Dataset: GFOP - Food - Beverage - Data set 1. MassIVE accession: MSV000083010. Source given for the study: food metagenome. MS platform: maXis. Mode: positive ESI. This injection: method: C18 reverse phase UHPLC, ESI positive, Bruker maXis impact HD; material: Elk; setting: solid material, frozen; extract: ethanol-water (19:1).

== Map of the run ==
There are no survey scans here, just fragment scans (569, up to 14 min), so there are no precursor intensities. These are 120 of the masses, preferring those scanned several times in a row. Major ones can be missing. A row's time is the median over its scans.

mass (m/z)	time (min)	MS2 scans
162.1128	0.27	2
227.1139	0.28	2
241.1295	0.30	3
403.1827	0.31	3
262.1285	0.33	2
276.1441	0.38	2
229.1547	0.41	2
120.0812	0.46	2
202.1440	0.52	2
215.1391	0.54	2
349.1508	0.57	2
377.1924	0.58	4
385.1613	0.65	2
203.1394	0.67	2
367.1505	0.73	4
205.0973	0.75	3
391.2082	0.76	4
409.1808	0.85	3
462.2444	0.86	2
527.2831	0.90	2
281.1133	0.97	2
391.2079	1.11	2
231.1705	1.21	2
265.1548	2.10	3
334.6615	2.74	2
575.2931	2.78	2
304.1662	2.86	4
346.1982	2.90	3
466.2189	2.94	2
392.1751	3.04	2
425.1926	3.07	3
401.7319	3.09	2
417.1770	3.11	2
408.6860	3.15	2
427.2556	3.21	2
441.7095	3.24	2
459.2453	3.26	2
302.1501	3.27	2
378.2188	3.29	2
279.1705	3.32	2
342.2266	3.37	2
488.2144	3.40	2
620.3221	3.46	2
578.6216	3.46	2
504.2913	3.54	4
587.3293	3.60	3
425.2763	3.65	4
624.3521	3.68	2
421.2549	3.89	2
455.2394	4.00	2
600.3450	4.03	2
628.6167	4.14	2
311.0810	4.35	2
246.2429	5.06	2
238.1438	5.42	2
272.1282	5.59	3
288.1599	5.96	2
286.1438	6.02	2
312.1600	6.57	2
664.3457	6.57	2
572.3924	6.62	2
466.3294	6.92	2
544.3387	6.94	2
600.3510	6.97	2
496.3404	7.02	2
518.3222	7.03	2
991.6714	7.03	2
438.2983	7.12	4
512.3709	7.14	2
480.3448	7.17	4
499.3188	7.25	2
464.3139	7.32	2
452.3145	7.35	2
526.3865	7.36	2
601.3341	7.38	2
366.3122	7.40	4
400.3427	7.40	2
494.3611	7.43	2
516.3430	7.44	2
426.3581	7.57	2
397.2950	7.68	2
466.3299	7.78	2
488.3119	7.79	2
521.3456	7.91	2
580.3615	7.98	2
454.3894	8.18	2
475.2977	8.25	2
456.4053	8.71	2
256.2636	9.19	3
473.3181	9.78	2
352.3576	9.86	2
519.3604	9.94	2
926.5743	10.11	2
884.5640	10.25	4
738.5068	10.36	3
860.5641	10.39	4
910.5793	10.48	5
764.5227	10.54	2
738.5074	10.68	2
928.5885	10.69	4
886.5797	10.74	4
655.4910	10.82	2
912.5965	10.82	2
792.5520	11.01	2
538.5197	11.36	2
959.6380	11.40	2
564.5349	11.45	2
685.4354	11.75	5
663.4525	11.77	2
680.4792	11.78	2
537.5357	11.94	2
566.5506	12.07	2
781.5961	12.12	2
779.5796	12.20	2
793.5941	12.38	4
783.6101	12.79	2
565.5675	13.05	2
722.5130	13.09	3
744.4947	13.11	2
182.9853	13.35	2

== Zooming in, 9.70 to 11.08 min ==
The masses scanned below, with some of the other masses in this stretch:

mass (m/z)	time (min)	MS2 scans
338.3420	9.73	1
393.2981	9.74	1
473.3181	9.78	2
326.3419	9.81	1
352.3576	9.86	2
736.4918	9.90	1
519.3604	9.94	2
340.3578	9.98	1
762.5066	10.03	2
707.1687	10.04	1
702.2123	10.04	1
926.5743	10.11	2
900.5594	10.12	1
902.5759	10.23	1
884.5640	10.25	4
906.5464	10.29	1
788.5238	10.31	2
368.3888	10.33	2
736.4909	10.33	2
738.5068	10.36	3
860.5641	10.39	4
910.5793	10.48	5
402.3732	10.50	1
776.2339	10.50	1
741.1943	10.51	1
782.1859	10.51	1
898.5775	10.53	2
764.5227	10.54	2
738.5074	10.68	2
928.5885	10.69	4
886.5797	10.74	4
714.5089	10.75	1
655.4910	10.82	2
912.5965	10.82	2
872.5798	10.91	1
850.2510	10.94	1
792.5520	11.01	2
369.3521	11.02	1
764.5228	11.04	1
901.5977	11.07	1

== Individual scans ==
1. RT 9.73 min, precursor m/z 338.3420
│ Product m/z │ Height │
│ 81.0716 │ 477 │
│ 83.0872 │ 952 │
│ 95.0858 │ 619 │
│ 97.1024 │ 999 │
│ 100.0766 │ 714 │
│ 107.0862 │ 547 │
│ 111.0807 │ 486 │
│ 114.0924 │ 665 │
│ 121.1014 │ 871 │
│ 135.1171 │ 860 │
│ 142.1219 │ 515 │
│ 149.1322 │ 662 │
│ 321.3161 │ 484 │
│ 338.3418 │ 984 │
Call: Likely formula C22H43NO ([M+H]+, ion C22H44NO+). Confidence 0.96.
Annotated peaks:
95.0858 = C7H11+
97.1024 = C7H13+
100.0766 = C5H10NO+
107.0862 = C8H11+
111.0807 = C7H11O+
114.0924 = C6H12NO+
121.1014 = C9H13+
135.1171 = C10H15+
149.1322 = C11H17+
321.3161 = C22H41O+ (NH3 lost)
338.3418 = C22H44NO+ precursor

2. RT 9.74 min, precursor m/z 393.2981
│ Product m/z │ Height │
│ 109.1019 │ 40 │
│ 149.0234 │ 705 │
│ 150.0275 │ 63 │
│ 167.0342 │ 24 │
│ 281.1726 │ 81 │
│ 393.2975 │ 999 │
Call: Likely formula C22H42O4 ([M+Na]+, ion C22H42NaO4+).

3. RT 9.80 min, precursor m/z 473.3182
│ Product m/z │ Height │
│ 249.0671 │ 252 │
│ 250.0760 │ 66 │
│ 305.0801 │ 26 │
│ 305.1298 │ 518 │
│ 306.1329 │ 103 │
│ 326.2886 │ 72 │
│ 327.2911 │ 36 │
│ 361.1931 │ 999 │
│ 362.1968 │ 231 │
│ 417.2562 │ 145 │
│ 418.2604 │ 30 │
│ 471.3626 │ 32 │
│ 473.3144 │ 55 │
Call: Likely formula C29H45O3P ([M+H]+, ion C29H46O3P+). Confidence 0.94. Class: Benzene and substituted derivatives.
Possible structures for C29H45O3P [M+H]+ (probability):
CC(C)(C)c1ccc(OP(C)(=O)Oc2ccc(C(C)(C)C)cc2C(C)(C)C)c(C(C)(C)C)c1, p=0.25
bis(2,4-ditert-butylphenyl) methyl phosphite, COP(Oc1ccc(C(C)(C)C)cc1C(C)(C)C)Oc1ccc(C(C)(C)C)cc1C(C)(C)C, p=0.14
Cc1cc(C(C)(C)C)c(OP(O)Oc2ccc(C(C)(C)C)cc2C(C)(C)C)c(C(C)(C)C)c1, p=0.11
not listed, p=0.50
Annotated peaks:
305.1298 = C17H22O3P+
361.1931 = C21H30O3P+
417.2562 = C25H38O3P+ (C4H8 lost)
473.3144 = C29H46O3P+ precursor

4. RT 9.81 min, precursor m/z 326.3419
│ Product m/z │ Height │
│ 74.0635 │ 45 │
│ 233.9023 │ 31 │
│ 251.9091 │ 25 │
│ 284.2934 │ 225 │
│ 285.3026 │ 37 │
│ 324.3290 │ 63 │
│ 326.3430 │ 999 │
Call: The ion is C21H44NO+. This scan alone may not settle the call.

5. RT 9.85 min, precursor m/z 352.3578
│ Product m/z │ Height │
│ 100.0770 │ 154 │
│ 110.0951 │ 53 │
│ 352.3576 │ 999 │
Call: Tentative composition C23H46NO+. This scan alone may not settle the call.

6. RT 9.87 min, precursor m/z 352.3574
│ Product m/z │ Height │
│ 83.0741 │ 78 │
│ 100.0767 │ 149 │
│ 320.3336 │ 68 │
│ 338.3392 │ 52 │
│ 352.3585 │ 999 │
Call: The ion is C23H46NO+. Confidence 0.90.
Annotated peaks:
100.0767 = C5H10NO+
352.3585 = C23H46NO+ precursor

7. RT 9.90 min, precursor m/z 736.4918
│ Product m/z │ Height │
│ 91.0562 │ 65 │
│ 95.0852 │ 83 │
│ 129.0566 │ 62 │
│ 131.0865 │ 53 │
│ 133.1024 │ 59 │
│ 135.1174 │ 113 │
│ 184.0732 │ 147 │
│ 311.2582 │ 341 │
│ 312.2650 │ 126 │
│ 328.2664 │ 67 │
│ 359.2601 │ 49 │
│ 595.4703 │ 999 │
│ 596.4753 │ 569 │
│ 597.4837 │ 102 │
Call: The ion is C41H71NO8P+.

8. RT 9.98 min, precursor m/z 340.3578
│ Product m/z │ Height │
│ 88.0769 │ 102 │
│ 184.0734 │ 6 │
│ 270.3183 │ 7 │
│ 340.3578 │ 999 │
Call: Tentative composition C22H46NO+. Confidence 0.85.
Annotated peaks:
88.0769 = C4H10NO+
340.3578 = C22H46NO+ precursor

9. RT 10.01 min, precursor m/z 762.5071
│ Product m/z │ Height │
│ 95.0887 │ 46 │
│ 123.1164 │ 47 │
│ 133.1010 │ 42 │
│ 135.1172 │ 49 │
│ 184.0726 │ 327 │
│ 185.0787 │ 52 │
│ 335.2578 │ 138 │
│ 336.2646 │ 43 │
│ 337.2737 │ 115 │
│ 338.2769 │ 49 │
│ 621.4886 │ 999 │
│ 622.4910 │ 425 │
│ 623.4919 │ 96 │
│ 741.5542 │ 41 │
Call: The ion is C43H73NO8P+. Confidence 0.98. Class: Glycerophospholipids.
Annotated peaks:
123.1164 = C9H15+
133.1010 = C10H13+
135.1172 = C10H15+
335.2578 = C21H35O3+
337.2737 = C21H37O3+
621.4886 = C41H65O4+

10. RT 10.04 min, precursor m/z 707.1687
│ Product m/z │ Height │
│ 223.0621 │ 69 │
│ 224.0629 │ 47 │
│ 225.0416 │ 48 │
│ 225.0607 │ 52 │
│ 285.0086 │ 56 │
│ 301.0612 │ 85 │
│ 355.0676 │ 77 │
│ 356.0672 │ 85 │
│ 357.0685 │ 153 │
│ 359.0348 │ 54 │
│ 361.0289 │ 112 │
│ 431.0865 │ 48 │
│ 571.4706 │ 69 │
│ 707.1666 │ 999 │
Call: Likely siloxane background ion. This scan alone may not settle the call. Confidence 0.93.

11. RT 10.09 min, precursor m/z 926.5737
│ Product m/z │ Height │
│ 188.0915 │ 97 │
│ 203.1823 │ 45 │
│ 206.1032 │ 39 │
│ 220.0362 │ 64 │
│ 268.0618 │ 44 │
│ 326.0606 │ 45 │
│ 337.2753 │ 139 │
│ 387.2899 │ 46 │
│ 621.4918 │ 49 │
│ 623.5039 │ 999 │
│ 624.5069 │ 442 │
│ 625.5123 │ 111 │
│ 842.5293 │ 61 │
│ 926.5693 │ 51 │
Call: [M+H]+ of C49H84NO13P; a weak lead is CCC=CCC=CCC=CCC=CCC=CCC=CCCC(=O)OC(COC(=O)CCCCCCCCCCCCCCC)COP(=O)(O)OCCNCC1(O)OCC(O)C(O)C1O or something close to it. Confidence 0.54. Class: Glycerophospholipids.
Annotated peaks:
188.0915 = C8H14NO4+
268.0618 = C15H10NO4+
337.2753 = C21H37O3+
387.2899 = C25H39O3+
926.5693 = C49H85NO13P+ precursor

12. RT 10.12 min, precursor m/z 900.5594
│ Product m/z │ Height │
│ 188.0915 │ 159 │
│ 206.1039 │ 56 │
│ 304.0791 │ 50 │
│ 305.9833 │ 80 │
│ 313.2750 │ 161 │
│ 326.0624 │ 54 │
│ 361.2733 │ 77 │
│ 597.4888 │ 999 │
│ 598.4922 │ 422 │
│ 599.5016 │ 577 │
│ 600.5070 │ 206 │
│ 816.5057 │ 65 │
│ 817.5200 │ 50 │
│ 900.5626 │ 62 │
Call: Likely formula C47H82NO13P ([M+H]+, ion C47H83NO13P+). Confidence 0.94. Class: Glycerophospholipids.
Annotated peaks:
188.0915 = C8H14NO4+
304.0791 = C8H19NO9P+
313.2750 = C19H37O3+
361.2733 = C23H37O3+
816.5057 = C42H75NO12P+ (C5H8O lost)
900.5626 = C47H83NO13P+ precursor

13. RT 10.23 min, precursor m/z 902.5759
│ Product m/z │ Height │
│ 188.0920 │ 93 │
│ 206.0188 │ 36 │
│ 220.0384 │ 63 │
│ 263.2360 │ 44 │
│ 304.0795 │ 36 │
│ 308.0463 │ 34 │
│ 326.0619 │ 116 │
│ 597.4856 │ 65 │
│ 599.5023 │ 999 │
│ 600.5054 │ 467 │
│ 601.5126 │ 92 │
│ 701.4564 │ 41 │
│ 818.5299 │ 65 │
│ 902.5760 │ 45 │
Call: The ion is C47H85NO13P+.

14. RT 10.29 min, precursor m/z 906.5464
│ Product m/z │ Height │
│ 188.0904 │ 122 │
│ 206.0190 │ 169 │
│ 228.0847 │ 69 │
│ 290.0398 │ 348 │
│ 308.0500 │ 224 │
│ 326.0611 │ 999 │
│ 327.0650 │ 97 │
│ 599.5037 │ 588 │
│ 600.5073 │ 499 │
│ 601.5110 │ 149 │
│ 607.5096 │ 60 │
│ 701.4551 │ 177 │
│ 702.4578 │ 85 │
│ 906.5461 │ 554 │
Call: Tentative composition C47H82NNaO12P+. This ion alone may not settle the call.

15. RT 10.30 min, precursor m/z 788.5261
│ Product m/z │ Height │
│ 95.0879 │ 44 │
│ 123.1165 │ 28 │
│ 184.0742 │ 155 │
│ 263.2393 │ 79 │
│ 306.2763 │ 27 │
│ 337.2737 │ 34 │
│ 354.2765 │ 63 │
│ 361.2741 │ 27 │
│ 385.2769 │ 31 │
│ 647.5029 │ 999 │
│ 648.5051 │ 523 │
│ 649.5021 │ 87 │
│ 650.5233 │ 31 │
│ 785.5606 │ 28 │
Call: The ion is C45H75NO8P+.

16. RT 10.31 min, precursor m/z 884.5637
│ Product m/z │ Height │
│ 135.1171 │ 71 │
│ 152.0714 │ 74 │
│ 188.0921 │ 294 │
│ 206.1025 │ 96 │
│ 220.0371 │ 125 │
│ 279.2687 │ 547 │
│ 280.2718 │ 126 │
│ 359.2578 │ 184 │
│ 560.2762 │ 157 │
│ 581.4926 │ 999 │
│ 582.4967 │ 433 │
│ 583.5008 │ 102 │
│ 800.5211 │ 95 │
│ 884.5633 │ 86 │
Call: Likely formula C47H82NO12P ([M+H]+, ion C47H83NO12P+). Confidence 0.78.
Possible structures for C47H82NO12P [M+H]+ (probability):
CCC=CCC=CCC=CCC=CCC=CCCCC(=O)OC(COC=CCCCCCCCCCCCCCC)COP(=O)(O)OCCNCC1(O)OCC(O)C(O)C1O (in silico), p=0.17
not listed, p=0.83
Annotated peaks:
135.1171 = C10H15+
152.0714 = C8H10NO2+
188.0921 = C8H14NO4+
206.1025 = C8H16NO5+
220.0371 = C7H11NO5P+
279.2687 = C19H35O+
359.2578 = C23H35O3+
560.2762 = C27H45O10P+•
884.5633 = C47H83NO12P+ precursor

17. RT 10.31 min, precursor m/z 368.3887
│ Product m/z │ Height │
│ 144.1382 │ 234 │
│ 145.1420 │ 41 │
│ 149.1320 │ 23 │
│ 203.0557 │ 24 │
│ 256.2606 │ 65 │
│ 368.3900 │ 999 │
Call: [M+H]+ of C24H49NO; a weak lead is N-octylhexadecanamide, CCCCCCCCCCCCCCCC(=O)NCCCCCCCC or something close to it. This scan alone may not settle the call. Confidence 0.50.
Possible structures for C24H49NO [M+H]+ (probability):
N-octylhexadecanamide, CCCCCCCCCCCCCCCC(=O)NCCCCCCCC, p=0.31
N-hexadecyloctanamide, CCCCCCCCCCCCCCCCNC(=O)CCCCCCC, p=0.24
14-methyl-N-octylpentadecanamide, CCCCCCCCNC(=O)CCCCCCCCCCCCC(C)C, p=0.04
not listed, p=0.41
Annotated peaks:
144.1382 = C8H18NO+
149.1320 = C11H17+
368.3900 = C24H50NO+ precursor

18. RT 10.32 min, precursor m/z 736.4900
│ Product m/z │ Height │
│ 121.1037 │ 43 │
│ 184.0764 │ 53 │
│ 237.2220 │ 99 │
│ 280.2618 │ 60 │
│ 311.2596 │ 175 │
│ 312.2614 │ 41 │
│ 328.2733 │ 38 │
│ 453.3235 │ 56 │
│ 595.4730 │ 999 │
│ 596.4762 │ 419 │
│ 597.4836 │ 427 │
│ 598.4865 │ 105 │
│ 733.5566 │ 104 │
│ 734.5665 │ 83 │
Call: The ion is C41H71NO8P+. Confidence 1.00. Class: Glycerophospholipids.
Annotated peaks:
184.0764 = C12H10NO+
237.2220 = C16H29O+
311.2596 = C19H35O3+
595.4730 = C39H63O4+

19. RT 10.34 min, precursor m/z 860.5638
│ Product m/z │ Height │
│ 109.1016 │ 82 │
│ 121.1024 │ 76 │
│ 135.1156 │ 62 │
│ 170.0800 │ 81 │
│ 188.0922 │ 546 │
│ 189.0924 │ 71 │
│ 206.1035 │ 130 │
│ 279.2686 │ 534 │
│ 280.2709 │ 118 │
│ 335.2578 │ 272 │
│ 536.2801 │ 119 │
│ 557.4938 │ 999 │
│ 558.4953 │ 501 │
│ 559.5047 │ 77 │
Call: Tentative composition C45H83NO12P+. Confidence 0.66.
Possible structures for C45H82NO12P [M+H]+ (probability):
CCC=CCC=CCC=CCCCCCCCC(=O)OC(COC=CCCCCCCCCCCCCCC)COP(=O)(O)OCCNCC1(O)OCC(O)C(O)C1O (in silico), p=0.20
not listed, p=0.80
Annotated peaks:
109.1016 = C8H13+
121.1024 = C9H13+
188.0922 = C8H14NO4+
189.0924 = C12H13O2+
206.1035 = C8H16NO5+
279.2686 = C19H35O+
335.2578 = C21H35O3+
557.4938 = C37H65O3+

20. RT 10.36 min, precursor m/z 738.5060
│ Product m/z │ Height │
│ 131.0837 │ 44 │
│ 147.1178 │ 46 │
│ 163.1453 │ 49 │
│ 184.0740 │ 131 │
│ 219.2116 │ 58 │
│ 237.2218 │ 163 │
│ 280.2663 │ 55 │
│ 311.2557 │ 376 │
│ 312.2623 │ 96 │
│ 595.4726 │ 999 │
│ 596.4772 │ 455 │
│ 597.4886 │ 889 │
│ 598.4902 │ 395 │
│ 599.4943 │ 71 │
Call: The ion is C41H73NO8P+. Confidence 0.92. Class: Glycerophospholipids.
Annotated peaks:
147.1178 = C11H15+
184.0740 = C5H15NO4P+
219.2116 = C16H27+
237.2218 = C16H29O+
597.4886 = C39H65O4+

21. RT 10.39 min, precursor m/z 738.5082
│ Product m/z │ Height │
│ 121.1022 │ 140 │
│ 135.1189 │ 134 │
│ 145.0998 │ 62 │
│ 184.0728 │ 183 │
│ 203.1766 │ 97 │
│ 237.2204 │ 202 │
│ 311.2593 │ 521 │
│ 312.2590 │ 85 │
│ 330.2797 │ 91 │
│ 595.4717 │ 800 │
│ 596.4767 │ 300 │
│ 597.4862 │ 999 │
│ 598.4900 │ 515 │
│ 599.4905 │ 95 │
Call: The ion is C41H73NO8P+. Confidence 1.00. Class: Glycerophospholipids.
Annotated peaks:
121.1022 = C9H13+
311.2593 = C19H35O3+
330.2797 = C22H36NO+

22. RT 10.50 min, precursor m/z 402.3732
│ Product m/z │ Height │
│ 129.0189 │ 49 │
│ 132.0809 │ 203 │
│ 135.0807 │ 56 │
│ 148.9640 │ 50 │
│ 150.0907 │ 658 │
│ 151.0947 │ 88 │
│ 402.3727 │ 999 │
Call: The ion is C27H48NO+. This scan alone may not settle the call.

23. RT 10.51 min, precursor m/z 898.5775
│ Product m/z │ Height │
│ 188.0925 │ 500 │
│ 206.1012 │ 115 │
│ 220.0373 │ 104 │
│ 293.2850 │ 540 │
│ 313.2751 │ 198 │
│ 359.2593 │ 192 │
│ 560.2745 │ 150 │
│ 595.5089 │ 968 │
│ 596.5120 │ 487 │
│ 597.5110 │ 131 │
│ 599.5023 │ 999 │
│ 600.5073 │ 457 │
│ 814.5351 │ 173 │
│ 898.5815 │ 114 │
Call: Formula: undetermined. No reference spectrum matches.

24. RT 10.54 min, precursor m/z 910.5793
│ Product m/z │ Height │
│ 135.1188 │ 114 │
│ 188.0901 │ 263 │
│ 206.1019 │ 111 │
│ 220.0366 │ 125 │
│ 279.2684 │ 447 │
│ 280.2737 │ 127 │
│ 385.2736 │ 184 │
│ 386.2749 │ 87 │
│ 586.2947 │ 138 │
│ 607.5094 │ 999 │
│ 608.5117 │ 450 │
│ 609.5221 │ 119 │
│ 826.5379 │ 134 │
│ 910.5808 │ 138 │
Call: [M+H]+ of C49H84NO12P; a weak lead is CCC=CCC=CCC=CCC=CCC=CCC=CCCC(=O)OC(COC=CCCCCCCCCCCCCCC)COP(=O)(O)OCCNCC1(O)OCC(O)C(O)C1O or something close to it. Confidence 0.58.
Annotated peaks:
206.1019 = C8H16NO5+
220.0366 = C7H11NO5P+
279.2684 = C19H35O+
609.5221 = C34H74O6P+

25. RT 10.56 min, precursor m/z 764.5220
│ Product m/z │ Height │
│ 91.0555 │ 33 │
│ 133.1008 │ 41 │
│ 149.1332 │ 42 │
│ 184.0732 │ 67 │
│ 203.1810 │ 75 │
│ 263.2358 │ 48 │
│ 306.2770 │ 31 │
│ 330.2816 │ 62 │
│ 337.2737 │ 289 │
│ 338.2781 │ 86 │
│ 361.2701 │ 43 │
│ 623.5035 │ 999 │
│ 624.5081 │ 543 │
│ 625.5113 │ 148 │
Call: The ion is C43H75NO8P+.

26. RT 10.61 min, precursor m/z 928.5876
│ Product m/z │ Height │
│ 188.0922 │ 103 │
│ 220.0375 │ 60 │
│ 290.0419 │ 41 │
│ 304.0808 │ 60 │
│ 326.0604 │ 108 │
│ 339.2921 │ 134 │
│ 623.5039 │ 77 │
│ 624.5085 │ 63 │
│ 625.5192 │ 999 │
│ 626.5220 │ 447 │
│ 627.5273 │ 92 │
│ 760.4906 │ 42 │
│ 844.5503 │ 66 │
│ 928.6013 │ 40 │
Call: Likely formula C49H86NO13P ([M+H]+, ion C49H87NO13P+). Confidence 0.94. Class: Glycerophospholipids.
Annotated peaks:
188.0922 = C8H14NO4+
220.0375 = C7H11NO5P+
304.0808 = C8H19NO9P+
339.2921 = C24H37N+•
844.5503 = C48H79NO9P+
928.6013 = C49H87NO13P+ precursor

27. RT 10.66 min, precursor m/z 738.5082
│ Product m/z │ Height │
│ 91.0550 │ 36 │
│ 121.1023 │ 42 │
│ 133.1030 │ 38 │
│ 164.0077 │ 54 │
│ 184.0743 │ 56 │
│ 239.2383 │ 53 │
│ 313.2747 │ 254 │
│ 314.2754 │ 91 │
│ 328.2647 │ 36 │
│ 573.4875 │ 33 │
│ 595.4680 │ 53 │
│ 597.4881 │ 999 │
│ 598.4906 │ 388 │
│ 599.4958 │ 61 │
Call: The ion is C41H73NO8P+. Confidence 1.00. Class: Glycerophospholipids.
Annotated peaks:
121.1023 = C9H13+
184.0743 = C5H15NO4P+
239.2383 = C16H31O+
313.2747 = C19H37O3+
597.4881 = C39H65O4+

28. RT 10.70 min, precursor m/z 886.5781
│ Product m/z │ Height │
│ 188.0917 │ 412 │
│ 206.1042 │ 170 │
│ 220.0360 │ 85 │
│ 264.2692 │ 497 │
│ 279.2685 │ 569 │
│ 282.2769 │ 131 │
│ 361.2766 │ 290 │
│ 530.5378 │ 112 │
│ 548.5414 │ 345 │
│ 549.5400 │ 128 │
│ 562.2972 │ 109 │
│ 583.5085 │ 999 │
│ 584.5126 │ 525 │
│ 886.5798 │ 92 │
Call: [M+H]+ of C47H84NO12P; a weak lead is CCCCCC=CCC=CCC=CCC=CCCCC(=O)OC(COC=CCCCCCCCCCCCCCC)COP(=O)(O)OCCNCC1(O)OCC(O)C(O)C1O or something close to it. Confidence 0.64. Class: Glycerophospholipids.
Annotated peaks:
188.0917 = C8H14NO4+
264.2692 = C18H34N+
279.2685 = C19H35O+
361.2766 = C26H35N+•
548.5414 = C36H70NO2+
549.5400 = C40H69+
583.5085 = C39H67O3+
886.5798 = C47H85NO12P+ precursor

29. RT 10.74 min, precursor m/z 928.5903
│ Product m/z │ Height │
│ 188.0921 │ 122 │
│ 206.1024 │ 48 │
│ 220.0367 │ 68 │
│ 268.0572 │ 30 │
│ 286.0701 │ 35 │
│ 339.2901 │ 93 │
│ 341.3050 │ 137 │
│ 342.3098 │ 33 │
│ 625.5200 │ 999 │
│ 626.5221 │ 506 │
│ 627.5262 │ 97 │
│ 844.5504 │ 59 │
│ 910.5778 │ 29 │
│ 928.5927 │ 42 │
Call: Likely formula C49H86NO13P ([M+H]+, ion C49H87NO13P+). Confidence 0.93.
Annotated peaks:
188.0921 = C8H14NO4+
206.1024 = C8H16NO5+
220.0367 = C7H11NO5P+
339.2901 = C21H39O3+
341.3050 = C21H41O3+
844.5504 = C48H79NO9P+
928.5927 = C49H87NO13P+ precursor

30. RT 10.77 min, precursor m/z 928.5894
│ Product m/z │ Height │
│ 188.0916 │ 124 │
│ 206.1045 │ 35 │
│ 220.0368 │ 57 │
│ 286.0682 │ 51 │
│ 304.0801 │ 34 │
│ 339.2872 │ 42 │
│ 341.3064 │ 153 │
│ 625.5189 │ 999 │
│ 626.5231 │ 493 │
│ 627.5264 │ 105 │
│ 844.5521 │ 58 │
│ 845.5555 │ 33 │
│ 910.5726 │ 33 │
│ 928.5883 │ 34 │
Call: Likely formula C49H86NO13P ([M+H]+, ion C49H87NO13P+). Confidence 0.92. Class: Glycerophospholipids.
Annotated peaks:
188.0916 = C8H14NO4+
220.0368 = C7H11NO5P+
341.3064 = C21H41O3+
844.5521 = C48H79NO9P+
928.5883 = C49H87NO13P+ precursor

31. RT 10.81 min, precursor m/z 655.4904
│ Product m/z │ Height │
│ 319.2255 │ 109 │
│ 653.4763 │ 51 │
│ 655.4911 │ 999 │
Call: Tentative composition C39H68NaO6+. This scan alone may not settle the call. Confidence 0.72.
Annotated peaks:
319.2255 = C18H32NaO3+
655.4911 = C39H68NaO6+ precursor

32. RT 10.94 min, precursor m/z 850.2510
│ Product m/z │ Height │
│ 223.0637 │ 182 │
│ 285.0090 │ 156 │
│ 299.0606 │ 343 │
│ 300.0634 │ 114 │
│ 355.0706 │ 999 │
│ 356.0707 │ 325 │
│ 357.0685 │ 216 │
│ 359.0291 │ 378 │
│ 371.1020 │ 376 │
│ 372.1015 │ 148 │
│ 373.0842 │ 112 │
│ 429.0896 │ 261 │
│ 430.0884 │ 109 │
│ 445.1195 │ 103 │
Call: Likely siloxane background ion. Confidence 0.95.

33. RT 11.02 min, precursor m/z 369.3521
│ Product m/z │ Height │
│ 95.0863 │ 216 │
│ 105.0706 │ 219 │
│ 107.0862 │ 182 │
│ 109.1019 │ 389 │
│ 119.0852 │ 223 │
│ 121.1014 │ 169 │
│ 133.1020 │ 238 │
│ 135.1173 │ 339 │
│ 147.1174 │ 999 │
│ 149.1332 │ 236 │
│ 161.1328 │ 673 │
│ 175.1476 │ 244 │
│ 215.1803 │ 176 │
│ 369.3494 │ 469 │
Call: The ion is C27H45+. Confidence 1.00. Class: Steroids and steroid derivatives.
Annotated peaks:
95.0863 = C7H11+
105.0706 = C8H9+
107.0862 = C8H11+
109.1019 = C8H13+
119.0852 = C9H11+
121.1014 = C9H13+
133.1020 = C10H13+
135.1173 = C10H15+
147.1174 = C11H15+
149.1332 = C11H17+
161.1328 = C12H17+
175.1476 = C13H19+
215.1803 = C16H23+
369.3494 = C27H45+ precursor

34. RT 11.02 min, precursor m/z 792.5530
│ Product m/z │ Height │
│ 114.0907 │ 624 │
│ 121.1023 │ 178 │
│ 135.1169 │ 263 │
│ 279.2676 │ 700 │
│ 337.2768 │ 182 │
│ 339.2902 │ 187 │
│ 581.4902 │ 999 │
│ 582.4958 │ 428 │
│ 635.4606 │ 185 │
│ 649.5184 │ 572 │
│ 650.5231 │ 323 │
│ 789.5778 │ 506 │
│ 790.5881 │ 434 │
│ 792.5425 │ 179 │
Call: Fragments with one fitting formula: 135.1169 C10H15+. Formula: undetermined. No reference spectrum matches.

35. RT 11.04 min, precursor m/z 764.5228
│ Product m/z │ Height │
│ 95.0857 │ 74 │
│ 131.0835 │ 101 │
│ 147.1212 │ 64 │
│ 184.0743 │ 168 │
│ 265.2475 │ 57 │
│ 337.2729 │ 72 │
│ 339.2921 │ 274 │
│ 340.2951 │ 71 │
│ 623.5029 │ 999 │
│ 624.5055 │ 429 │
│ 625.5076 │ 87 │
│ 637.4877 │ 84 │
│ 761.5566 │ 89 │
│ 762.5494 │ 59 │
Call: The ion is C43H75NO8P+.

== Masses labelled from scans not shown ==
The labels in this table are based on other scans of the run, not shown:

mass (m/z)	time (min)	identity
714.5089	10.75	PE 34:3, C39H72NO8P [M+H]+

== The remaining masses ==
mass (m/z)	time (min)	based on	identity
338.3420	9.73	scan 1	probably C22H43NO [M+H]+
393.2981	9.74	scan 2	probably C22H42O4 [M+Na]+
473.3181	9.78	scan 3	probably C29H45O3P [M+H]+
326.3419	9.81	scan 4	probably C21H44NO+
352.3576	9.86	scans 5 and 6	tentatively C23H46NO+
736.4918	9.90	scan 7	probably C41H71NO8P+
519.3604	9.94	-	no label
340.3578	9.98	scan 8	tentatively C22H46NO+
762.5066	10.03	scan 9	C43H73NO8P+
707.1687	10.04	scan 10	probably a siloxane background ion
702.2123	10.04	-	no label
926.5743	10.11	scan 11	tentatively CCC=CCC=CCC=CCC=CCC=CCC=CCCC(=O)OC(COC(=O)CCCCCCCCCCCCCCC)COP(=O)(O)OCCNCC1(O)OCC(O)C(O)C1O or an isomer, C49H84NO13P [M+H]+
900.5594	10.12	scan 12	probably C47H82NO13P [M+H]+
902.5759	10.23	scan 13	probably C47H85NO13P+
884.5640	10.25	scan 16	probably C47H82NO12P [M+H]+
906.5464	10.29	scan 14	tentatively C47H82NNaO12P+
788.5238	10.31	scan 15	probably C45H75NO8P+
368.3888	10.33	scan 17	tentatively N-octylhexadecanamide or an isomer, C24H49NO [M+H]+, usually a lab contaminant
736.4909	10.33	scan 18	C41H71NO8P+
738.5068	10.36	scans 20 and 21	C41H73NO8P+
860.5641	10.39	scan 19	tentatively C45H83NO12P+
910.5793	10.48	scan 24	tentatively CCC=CCC=CCC=CCC=CCC=CCC=CCCC(=O)OC(COC=CCCCCCCCCCCCCCC)COP(=O)(O)OCCNCC1(O)OCC(O)C(O)C1O or an isomer, C49H84NO12P [M+H]+
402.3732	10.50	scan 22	probably C27H48NO+
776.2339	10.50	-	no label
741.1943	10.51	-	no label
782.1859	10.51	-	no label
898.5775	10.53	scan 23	no label
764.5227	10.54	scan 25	probably C43H75NO8P+
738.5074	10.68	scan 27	C41H73NO8P+
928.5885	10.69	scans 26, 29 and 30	probably C49H86NO13P [M+H]+
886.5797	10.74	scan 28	tentatively CCCCCC=CCC=CCC=CCC=CCCCC(=O)OC(COC=CCCCCCCCCCCCCCC)COP(=O)(O)OCCNCC1(O)OCC(O)C(O)C1O or an isomer, C47H84NO12P [M+H]+
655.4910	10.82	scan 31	tentatively C39H68NaO6+
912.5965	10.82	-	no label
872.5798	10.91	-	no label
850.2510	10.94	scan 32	probably a siloxane background ion
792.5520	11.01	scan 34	no label
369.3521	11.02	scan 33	C27H45+
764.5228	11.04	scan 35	probably C43H75NO8P+
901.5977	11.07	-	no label